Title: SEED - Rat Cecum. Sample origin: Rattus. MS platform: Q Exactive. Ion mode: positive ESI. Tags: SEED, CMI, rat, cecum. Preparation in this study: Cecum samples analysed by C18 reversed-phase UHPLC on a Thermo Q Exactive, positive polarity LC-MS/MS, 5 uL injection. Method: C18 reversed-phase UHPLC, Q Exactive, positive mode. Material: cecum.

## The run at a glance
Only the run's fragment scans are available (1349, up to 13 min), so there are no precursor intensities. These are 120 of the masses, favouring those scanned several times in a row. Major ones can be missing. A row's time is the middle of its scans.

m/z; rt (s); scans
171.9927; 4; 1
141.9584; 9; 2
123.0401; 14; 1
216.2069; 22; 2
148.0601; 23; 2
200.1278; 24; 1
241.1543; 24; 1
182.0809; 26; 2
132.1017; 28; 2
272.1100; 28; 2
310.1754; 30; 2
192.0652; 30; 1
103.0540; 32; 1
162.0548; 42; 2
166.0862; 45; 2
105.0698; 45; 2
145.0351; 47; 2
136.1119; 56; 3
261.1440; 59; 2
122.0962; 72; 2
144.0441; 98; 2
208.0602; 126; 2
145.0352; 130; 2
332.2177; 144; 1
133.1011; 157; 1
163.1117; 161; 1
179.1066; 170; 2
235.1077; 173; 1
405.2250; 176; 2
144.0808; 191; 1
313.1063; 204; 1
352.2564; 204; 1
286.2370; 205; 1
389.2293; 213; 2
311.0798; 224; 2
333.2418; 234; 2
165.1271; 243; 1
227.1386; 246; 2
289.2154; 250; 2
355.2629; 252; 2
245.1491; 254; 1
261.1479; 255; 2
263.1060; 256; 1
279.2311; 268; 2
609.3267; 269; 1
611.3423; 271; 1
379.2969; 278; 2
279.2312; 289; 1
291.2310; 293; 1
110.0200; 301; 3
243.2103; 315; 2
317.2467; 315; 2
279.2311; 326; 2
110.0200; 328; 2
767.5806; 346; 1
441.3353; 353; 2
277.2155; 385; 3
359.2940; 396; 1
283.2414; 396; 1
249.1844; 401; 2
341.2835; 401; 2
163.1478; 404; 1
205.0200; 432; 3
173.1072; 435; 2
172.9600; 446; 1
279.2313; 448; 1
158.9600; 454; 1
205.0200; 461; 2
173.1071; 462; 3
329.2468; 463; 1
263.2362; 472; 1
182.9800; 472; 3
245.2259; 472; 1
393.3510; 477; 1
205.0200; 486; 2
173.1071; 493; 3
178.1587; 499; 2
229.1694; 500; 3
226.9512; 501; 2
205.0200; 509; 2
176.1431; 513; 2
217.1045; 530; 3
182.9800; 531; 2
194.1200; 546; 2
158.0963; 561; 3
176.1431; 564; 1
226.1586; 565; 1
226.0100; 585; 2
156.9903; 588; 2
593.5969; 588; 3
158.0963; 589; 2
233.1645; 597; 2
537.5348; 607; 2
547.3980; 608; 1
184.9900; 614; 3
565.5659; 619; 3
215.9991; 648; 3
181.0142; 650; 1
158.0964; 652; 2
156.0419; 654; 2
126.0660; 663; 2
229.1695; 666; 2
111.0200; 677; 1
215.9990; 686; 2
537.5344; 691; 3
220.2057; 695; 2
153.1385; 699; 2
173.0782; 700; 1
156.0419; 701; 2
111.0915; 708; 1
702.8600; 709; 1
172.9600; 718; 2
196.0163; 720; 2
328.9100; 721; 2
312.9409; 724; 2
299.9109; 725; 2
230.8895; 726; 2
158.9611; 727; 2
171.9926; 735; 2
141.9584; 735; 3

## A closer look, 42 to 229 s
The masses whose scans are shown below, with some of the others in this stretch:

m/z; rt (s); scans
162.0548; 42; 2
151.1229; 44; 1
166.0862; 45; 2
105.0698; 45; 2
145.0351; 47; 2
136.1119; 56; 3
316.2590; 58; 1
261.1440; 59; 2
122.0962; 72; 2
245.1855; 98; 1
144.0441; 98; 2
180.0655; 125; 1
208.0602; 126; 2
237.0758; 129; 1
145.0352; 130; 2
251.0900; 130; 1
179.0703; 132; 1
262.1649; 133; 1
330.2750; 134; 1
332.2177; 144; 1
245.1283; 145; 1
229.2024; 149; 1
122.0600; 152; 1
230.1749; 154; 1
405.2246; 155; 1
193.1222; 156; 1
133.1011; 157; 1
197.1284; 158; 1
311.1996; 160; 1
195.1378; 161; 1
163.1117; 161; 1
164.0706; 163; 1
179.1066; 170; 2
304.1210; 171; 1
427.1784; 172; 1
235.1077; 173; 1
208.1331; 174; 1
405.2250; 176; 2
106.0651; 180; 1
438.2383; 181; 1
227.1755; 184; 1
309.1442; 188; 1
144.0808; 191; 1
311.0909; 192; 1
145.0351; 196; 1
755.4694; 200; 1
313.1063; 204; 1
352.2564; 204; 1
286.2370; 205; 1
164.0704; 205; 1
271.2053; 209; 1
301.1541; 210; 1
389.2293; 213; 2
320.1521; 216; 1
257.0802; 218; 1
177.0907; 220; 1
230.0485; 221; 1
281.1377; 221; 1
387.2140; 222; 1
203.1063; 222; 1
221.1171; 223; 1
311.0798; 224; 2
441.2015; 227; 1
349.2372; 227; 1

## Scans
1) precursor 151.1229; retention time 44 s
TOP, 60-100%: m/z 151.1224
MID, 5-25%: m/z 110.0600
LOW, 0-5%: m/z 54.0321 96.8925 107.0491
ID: Ion formula probably C9H15N2+.

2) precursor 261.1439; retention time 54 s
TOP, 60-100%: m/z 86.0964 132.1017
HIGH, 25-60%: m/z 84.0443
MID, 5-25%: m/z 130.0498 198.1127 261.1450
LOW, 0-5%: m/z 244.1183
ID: Level 2: gamma-Glutamylleucine | C11H20N2O5 | [M+H]+ | CC(C)CC(NC(=O)CCC(N)C(=O)O)C(=O)O Regioisomers cannot be ruled out by MS2. Belongs to Carboxylic acids and derivatives.
Assigned peaks:
  m/z 84.0443 C4H6NO+
  m/z 86.0964 C5H12N+
  m/z 130.0498 C5H8NO3+
  m/z 132.1017 C6H14NO2+
  m/z 198.1127 C10H16NO3+ (loss of CH5NO2)
  m/z 244.1183 C11H18NO5+ (loss of NH3)
  m/z 261.1450 C11H21N2O5+ (precursor)

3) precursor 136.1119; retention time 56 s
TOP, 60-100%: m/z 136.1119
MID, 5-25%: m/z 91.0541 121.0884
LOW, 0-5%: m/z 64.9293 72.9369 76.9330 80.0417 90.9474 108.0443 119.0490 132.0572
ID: The ion is C9H14N+.
Assigned peaks:
  m/z 91.0541 C7H7+ (loss of C2H7N)
  m/z 121.0884 C8H11N+•
  m/z 136.1119 C9H14N+ (precursor)

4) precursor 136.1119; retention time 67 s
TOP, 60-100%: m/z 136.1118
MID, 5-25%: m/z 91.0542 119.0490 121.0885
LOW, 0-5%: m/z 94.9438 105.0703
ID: The ion is C9H14N+.
Assigned peaks:
  m/z 91.0542 C7H7+ (loss of C2H7N)
  m/z 105.0703 C8H9+ (loss of CH5N)
  m/z 121.0885 C8H11N+•
  m/z 136.1118 C9H14N+ (precursor)

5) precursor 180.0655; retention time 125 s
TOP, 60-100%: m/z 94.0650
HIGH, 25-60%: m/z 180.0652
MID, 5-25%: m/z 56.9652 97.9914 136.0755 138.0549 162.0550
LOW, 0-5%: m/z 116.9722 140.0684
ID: [M+H]+, C9H9NO3, CC(=O)Nc1ccc(C(=O)O)cc1, 4-Acetamidobenzoic acid [level 2].
Assigned peaks:
  m/z 94.0650 C6H8N+ (loss of C3H2O3)
  m/z 136.0755 C8H10NO+ (loss of CO2)
  m/z 138.0549 C7H8NO2+ (loss of C2H2O)
  m/z 162.0550 C9H8NO2+ (loss of H2O)
  m/z 180.0652 C9H10NO3+ (precursor)

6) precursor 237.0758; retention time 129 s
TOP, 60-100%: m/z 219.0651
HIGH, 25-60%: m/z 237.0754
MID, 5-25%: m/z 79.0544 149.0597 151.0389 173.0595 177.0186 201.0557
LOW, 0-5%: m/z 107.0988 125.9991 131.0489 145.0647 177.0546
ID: Likely formula C12H12O5 ([M+H]+, ion C12H13O5+).
Assigned peaks:
  m/z 79.0544 C6H7+
  m/z 131.0489 C9H7O+
  m/z 145.0647 C10H9O+ (loss of C2H4O4)
  m/z 149.0597 C9H9O2+ (loss of C3H4O3)
  m/z 151.0389 C8H7O3+ (loss of C4H6O2)
  m/z 173.0595 C11H9O2+ (loss of CH2O2 + H2O)
  m/z 177.0186 C9H5O4+ (loss of C3H8O)
  m/z 219.0651 C12H11O4+ (loss of H2O)
  m/z 237.0754 C12H13O5+ (precursor)

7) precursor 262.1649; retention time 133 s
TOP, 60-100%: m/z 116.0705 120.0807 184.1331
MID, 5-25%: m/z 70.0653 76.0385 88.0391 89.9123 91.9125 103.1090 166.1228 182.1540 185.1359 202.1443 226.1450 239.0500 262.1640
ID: Likely formula C12H23NO5 ([M+H]+, ion C12H24NO5+).
Assigned peaks:
  m/z 70.0653 C4H8N+
  m/z 76.0385 C2H6NO2+
  m/z 88.0391 C3H6NO2+
  m/z 116.0705 C5H10NO2+
  m/z 120.0807 C8H10N+
  m/z 166.1228 C10H16NO+
  m/z 182.1540 C11H20NO+ (loss of CH4O4)
  m/z 184.1331 C10H18NO2+ (loss of C2H6O3)
  m/z 202.1443 C10H20NO3+ (loss of C2H4O2)
  m/z 262.1640 C12H24NO5+ (precursor)

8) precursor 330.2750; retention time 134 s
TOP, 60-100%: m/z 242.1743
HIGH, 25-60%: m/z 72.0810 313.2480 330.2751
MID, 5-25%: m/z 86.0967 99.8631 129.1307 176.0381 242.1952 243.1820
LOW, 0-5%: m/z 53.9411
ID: Likely formula C17H35N3O3 ([M+H]+, ion C17H36N3O3+).
Assigned peaks:
  m/z 72.0810 C4H10N+
  m/z 86.0967 C5H12N+
  m/z 242.1743 C13H24NO3+ (loss of C4H12N2)
  m/z 313.2480 C17H33N2O3+ (loss of NH3)
  m/z 330.2751 C17H36N3O3+ (precursor)
Ranked candidates for C17H35N3O3 [M+H]+:
  0.14 NCCCCNCCCNC(=O)CCCCCCCCC(=O)O (in silico)
  0.07 NCCCNCCCCNC(=O)CCCCCCCCC(=O)O (in silico)
  0.79 other

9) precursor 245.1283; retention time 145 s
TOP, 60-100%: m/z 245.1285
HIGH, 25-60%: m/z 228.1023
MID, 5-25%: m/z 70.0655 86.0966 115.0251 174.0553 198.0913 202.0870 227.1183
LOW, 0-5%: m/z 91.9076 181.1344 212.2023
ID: Likely formula C14H16N2O2 ([M+H]+, ion C14H17N2O2+).
Assigned peaks:
  m/z 70.0655 C4H8N+
  m/z 86.0966 C5H12N+
  m/z 174.0553 C10H8NO2+ (loss of C4H9N)
  m/z 198.0913 C13H12NO+ (loss of CH5NO)
  m/z 202.0870 C12H12NO2+ (loss of C2H5N)
  m/z 227.1183 C14H15N2O+ (loss of H2O)
  m/z 228.1023 C14H14NO2+ (loss of NH3)
  m/z 245.1285 C14H17N2O2+ (precursor)

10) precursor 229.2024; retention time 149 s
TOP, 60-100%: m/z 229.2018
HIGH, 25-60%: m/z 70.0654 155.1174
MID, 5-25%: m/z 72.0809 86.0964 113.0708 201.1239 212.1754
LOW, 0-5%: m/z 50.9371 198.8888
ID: Likely formula C11H24N4O ([M+H]+, ion C11H25N4O+).
Assigned peaks:
  m/z 70.0654 C4H8N+
  m/z 72.0809 C4H10N+
  m/z 86.0964 C5H12N+
  m/z 113.0708 C5H9N2O+
  m/z 155.1174 C8H15N2O+ (loss of C3H10N2)
  m/z 212.1754 C11H22N3O+ (loss of NH3)
  m/z 229.2018 C11H25N4O+ (precursor)
Ranked candidates for C11H24N4O [M+H]+:
  0.15 NCCCNCCCCN1CCCNC1=O (in silico)
  0.03 N-(3-aminopropyl)-N'-(3-isocyanatopropyl)butane-1,4-diamine, NCCCNCCCCNCCCN=C=O
  0.82 other

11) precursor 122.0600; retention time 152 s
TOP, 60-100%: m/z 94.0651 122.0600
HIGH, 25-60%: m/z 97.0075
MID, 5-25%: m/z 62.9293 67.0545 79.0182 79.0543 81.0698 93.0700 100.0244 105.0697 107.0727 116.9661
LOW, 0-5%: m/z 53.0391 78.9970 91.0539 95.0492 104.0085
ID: The ion is C7H8NO+.
Assigned peaks:
  m/z 53.0391 C4H5+ (loss of C3H3NO)
  m/z 67.0545 C5H7+ (loss of C2HNO)
  m/z 79.0182 C5H3O+ (loss of C2H5N)
  m/z 79.0543 C6H7+ (loss of HNCO)
  m/z 94.0651 C6H8N+ (loss of CO)
  m/z 95.0492 C6H7O+ (loss of HCN)
  m/z 122.0600 C7H8NO+ (precursor)

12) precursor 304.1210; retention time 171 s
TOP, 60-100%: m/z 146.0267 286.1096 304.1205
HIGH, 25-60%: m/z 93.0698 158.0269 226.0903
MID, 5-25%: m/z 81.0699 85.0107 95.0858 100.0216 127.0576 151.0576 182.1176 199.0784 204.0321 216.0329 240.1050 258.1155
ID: The ion is C13H22NO5S+. Likely class: Carboxylic acids and derivatives.
Assigned peaks:
  m/z 81.0699 C6H9+
  m/z 85.0107 C4H5S+
  m/z 93.0698 C7H9+
  m/z 95.0858 C7H11+
  m/z 100.0216 C4H6NS+
  m/z 127.0576 C7H11S+
  m/z 146.0267 C5H8NO2S+
  m/z 151.0576 C9H11S+
  m/z 158.0269 C6H8NO2S+
  m/z 182.1176 C10H16NO2+
  m/z 199.0784 C10H15O2S+
  m/z 204.0321 C7H10NO4S+
  m/z 216.0329 C8H10NO4S+ (loss of C5H12O)
  m/z 226.0903 C11H16NO2S+ (loss of C2H6O3)
  m/z 240.1050 C12H18NO2S+ (loss of CH2O2 + H2O)
  m/z 258.1155 C12H20NO3S+ (loss of CH2O2)
  m/z 286.1096 C13H20NO4S+ (loss of H2O)
  m/z 304.1205 C13H22NO5S+ (precursor)

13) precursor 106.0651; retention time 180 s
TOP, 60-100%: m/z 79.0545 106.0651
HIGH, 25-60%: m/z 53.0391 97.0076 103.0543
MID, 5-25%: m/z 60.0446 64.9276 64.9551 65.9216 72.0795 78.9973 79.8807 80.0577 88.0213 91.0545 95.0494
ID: The ion is C7H8N+. This scan alone may not settle the call.
Assigned peaks:
  m/z 53.0391 C4H5+ (loss of C3H3N)
  m/z 79.0545 C6H7+ (loss of HCN)
  m/z 106.0651 C7H8N+ (precursor)

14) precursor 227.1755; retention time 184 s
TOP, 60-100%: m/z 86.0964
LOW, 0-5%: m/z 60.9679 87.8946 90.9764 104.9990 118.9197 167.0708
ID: Fragments with one fitting formula: 86.0964 C5H12N+. Candidate ion formulas, none certain: C12H23N2O2+ 0.09. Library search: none.

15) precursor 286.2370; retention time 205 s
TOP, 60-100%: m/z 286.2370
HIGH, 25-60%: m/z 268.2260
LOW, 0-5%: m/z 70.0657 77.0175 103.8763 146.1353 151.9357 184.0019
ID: The ion is C16H32NO3+.
Assigned peaks:
  m/z 70.0657 C4H8N+
  m/z 268.2260 C16H30NO2+ (loss of H2O)
  m/z 286.2370 C16H32NO3+ (precursor)

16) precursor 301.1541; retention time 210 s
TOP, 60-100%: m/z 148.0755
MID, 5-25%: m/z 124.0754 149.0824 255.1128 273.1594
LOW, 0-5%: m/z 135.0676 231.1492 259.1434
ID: The ion is C17H21N2O3+.
Assigned peaks:
  m/z 124.0754 C7H10NO+
  m/z 148.0755 C9H10NO+
  m/z 255.1128 C15H15N2O2+ (loss of C2H6O)
  m/z 259.1434 C15H19N2O2+ (loss of C2H2O)
  m/z 273.1594 C16H21N2O2+ (loss of CO)

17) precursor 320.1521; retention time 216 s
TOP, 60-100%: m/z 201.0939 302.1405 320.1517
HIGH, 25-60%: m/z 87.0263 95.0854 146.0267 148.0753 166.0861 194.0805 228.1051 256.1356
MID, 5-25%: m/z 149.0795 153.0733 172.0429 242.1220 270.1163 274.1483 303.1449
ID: Likely formula C14H25NO5S ([M+H]+, ion C14H26NO5S+). Likely class: Carboxylic acids and derivatives.
Assigned peaks:
  m/z 87.0263 C4H7S+
  m/z 95.0854 C7H11+
  m/z 146.0267 C5H8NO2S+
  m/z 148.0753 C9H10NO+
  m/z 153.0733 C9H13S+
  m/z 166.0861 C9H12NO2+
  m/z 172.0429 C7H10NO2S+
  m/z 201.0939 C10H17O2S+
  m/z 228.1051 C11H18NO2S+ (loss of C3H8O3)
  m/z 256.1356 C13H22NO2S+ (loss of CH2O2 + H2O)
  m/z 270.1163 C13H20NO3S+
  m/z 302.1405 C14H24NO4S+ (loss of H2O)
  m/z 320.1517 C14H26NO5S+ (precursor)

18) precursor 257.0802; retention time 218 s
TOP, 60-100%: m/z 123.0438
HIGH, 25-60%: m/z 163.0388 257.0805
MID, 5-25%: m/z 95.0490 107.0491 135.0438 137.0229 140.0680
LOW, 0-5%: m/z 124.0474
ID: C15H12O4, seen as [M+H]+. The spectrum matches Dihydrodaidzein, c1c(O)ccc2c1OCC(c1ccc(O)cc1)C2=O (MSI level 2). Belongs to Phenylpropanoids and polyketides / Isoflavonoids.
Assigned peaks:
  m/z 95.0490 C6H7O+
  m/z 107.0491 C7H7O+
  m/z 123.0438 C7H7O2+
  m/z 135.0438 C8H7O2+
  m/z 137.0229 C7H5O3+
  m/z 163.0388 C9H7O3+ (loss of C6H6O)
  m/z 257.0805 C15H13O4+ (precursor)

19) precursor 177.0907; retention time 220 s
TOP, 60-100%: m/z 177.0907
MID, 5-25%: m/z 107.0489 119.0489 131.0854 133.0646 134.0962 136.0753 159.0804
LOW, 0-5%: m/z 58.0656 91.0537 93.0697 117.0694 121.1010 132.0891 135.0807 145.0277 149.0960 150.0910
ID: The ion is C11H13O2+.
Assigned peaks:
  m/z 91.0537 C7H7+ (loss of C4H6O2)
  m/z 93.0697 C7H9+ (loss of C4H4O2)
  m/z 107.0489 C7H7O+ (loss of C4H6O)
  m/z 117.0694 C9H9+ (loss of C2H4O2)
  m/z 119.0489 C8H7O+ (loss of C3H6O)
  m/z 121.1010 C9H13+ (loss of C2O2)
  m/z 131.0854 C10H11+ (loss of CH2O2)
  m/z 133.0646 C9H9O+ (loss of C2H4O)
  m/z 135.0807 C9H11O+ (loss of C2H2O)
  m/z 149.0960 C10H13O+ (loss of CO)
  m/z 159.0804 C11H11O+ (loss of H2O)
  m/z 177.0907 C11H13O2+ (precursor)

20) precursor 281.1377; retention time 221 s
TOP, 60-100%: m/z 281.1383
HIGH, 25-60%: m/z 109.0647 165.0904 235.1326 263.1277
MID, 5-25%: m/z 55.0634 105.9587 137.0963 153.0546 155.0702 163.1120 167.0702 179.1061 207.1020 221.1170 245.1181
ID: The ion is C15H21O5+.
Assigned peaks:
  m/z 109.0647 C7H9O+
  m/z 137.0963 C9H13O+
  m/z 153.0546 C8H9O3+
  m/z 155.0702 C8H11O3+
  m/z 163.1120 C11H15O+
  m/z 165.0904 C10H13O2+
  m/z 167.0702 C9H11O3+
  m/z 179.1061 C11H15O2+
  m/z 207.1020 C12H15O3+ (loss of C3H6O2)
  m/z 221.1170 C13H17O3+ (loss of C2H4O2)
  m/z 235.1326 C14H19O3+ (loss of CH2O2)
  m/z 263.1277 C15H19O4+ (loss of H2O)
  m/z 281.1383 C15H21O5+ (precursor)

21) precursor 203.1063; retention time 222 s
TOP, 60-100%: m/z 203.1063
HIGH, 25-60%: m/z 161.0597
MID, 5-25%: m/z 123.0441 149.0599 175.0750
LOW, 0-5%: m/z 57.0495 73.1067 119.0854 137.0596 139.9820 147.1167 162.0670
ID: The ion is C13H15O2+.
Assigned peaks:
  m/z 119.0854 C9H11+ (loss of C4H4O2)
  m/z 123.0441 C7H7O2+ (loss of C6H8)
  m/z 137.0596 C8H9O2+ (loss of C5H6)
  m/z 147.1167 C11H15+ (loss of C2O2)
  m/z 149.0599 C9H9O2+ (loss of C4H6)
  m/z 161.0597 C10H9O2+ (loss of C3H6)
  m/z 175.0750 C11H11O2+ (loss of C2H4)
  m/z 203.1063 C13H15O2+ (precursor)

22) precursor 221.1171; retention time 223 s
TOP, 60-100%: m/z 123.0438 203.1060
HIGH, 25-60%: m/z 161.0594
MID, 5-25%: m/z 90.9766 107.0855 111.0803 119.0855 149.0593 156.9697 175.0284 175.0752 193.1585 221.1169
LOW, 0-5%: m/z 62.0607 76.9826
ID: The ion is C13H17O3+.
Assigned peaks:
  m/z 107.0855 C8H11+
  m/z 111.0803 C7H11O+
  m/z 119.0855 C9H11+
  m/z 123.0438 C7H7O2+ (loss of C6H10O)
  m/z 149.0593 C9H9O2+ (loss of C4H8O)
  m/z 161.0594 C10H9O2+ (loss of C3H8O)
  m/z 175.0752 C11H11O2+ (loss of C2H6O)
  m/z 203.1060 C13H15O2+ (loss of H2O)
  m/z 221.1169 C13H17O3+ (precursor)

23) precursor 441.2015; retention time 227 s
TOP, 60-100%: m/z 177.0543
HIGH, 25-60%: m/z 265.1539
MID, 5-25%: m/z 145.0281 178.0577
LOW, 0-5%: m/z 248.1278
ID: C24H28N2O6, seen as [M+H]+. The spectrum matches Diferuloyl putrescine, COc1cc(C=CC(=O)NCCCCNC(=O)C=Cc2ccc(O)c(OC)c2)ccc1O (MSI level 2). Compound class: Phenols.
Assigned peaks:
  m/z 145.0281 C9H5O2+
  m/z 177.0543 C10H9O3+ feruloyl acylium
  m/z 248.1278 C14H18NO3+
  m/z 265.1539 C14H21N2O3+

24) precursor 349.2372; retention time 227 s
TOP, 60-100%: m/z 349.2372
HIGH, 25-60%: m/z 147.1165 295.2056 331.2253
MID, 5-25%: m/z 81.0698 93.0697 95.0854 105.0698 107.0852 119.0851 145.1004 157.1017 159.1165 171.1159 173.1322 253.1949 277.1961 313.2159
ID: Likely formula C21H32O4 ([M+H]+, ion C21H33O4+).
Assigned peaks:
  m/z 81.0698 C6H9+
  m/z 93.0697 C7H9+
  m/z 95.0854 C7H11+
  m/z 105.0698 C8H9+
  m/z 107.0852 C8H11+
  m/z 119.0851 C9H11+
  m/z 145.1004 C11H13+
  m/z 147.1165 C11H15+
  m/z 157.1017 C12H13+
  m/z 159.1165 C12H15+
  m/z 171.1159 C13H15+
  m/z 173.1322 C13H17+
  m/z 253.1949 C19H25+
  m/z 295.2056 C21H27O+ (loss of 3 H2O)
  m/z 313.2159 C21H29O2+ (loss of 2 H2O)
  m/z 331.2253 C21H31O3+ (loss of H2O)
  m/z 349.2372 C21H33O4+ (precursor)
Ranked candidates for C21H32O4 [M+H]+:
  0.21 Alfadolone, CC12CC(=O)C3C(CCC4CC(O)CCC43C)C1CCC2C(=O)CO
  0.09 CC(=O)C1(O)CCC2C3CCC4CC(O)CCC4(C)C3C(=O)CC21C
  0.07 CC(=O)C1CCC2C3CCC4CC(O)C(O)CC4(C)C3C(=O)CC12C
  0.05 CC(=O)C1CCC2C3CC(=O)C4CC(O)C(O)CC4(C)C3CCC12C
  0.05 CC(=O)C1(O)CCC2C3CC(=O)C4CC(O)CCC4(C)C3CCC21C
  0.53 other

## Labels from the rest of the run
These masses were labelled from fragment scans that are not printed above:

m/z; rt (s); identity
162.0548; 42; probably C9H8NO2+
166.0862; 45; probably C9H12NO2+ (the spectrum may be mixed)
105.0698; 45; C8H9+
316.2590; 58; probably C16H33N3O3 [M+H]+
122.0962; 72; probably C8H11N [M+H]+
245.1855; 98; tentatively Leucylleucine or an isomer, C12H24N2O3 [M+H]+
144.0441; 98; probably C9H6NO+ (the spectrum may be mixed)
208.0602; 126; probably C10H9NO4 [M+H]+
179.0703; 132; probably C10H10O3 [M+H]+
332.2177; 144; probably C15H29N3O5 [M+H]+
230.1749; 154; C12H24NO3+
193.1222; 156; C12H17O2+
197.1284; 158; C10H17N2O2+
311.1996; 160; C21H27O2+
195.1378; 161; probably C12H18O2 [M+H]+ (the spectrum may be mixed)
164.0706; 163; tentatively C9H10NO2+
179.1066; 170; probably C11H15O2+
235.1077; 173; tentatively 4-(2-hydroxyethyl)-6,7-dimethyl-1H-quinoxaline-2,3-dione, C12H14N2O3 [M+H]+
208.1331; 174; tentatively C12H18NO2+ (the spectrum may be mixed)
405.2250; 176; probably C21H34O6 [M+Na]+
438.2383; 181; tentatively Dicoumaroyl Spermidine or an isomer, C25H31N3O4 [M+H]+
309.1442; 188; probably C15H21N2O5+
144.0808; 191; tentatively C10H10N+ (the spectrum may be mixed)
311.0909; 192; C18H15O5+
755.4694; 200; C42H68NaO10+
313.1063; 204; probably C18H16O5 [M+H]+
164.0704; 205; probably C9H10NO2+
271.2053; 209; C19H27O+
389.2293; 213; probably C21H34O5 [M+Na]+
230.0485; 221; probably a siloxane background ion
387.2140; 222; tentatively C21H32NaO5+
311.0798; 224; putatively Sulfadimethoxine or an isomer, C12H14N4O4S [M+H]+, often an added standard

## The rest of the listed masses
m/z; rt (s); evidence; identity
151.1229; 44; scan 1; tentatively C9H15N2+
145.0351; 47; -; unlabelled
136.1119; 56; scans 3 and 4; C9H14N+
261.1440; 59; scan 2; putatively gamma-Glutamylleucine or an isomer, C11H20N2O5 [M+H]+
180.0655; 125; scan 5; putatively 4-Acetamidobenzoic acid, C9H9NO3 [M+H]+
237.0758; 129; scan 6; probably C12H12O5 [M+H]+
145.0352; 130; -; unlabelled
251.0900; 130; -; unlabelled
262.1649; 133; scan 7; probably C12H23NO5 [M+H]+
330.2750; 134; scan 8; probably C17H35N3O3 [M+H]+
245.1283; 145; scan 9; probably C14H16N2O2 [M+H]+
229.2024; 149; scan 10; probably C11H24N4O [M+H]+
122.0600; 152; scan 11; C7H8NO+
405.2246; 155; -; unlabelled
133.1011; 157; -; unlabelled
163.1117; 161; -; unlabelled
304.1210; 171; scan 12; C13H22NO5S+
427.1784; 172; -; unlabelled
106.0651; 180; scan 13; probably C7H8N+
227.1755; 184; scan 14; unlabelled
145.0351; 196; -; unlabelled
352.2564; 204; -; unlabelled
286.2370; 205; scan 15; C16H32NO3+
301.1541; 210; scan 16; C17H21N2O3+
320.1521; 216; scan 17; probably C14H25NO5S [M+H]+
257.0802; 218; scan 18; putatively Dihydrodaidzein, C15H12O4 [M+H]+
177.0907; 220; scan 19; C11H13O2+
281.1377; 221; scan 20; C15H21O5+
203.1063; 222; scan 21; C13H15O2+
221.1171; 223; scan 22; C13H17O3+
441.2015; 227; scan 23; putatively Diferuloyl putrescine, C24H28N2O6 [M+H]+
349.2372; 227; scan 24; probably C21H32O4 [M+H]+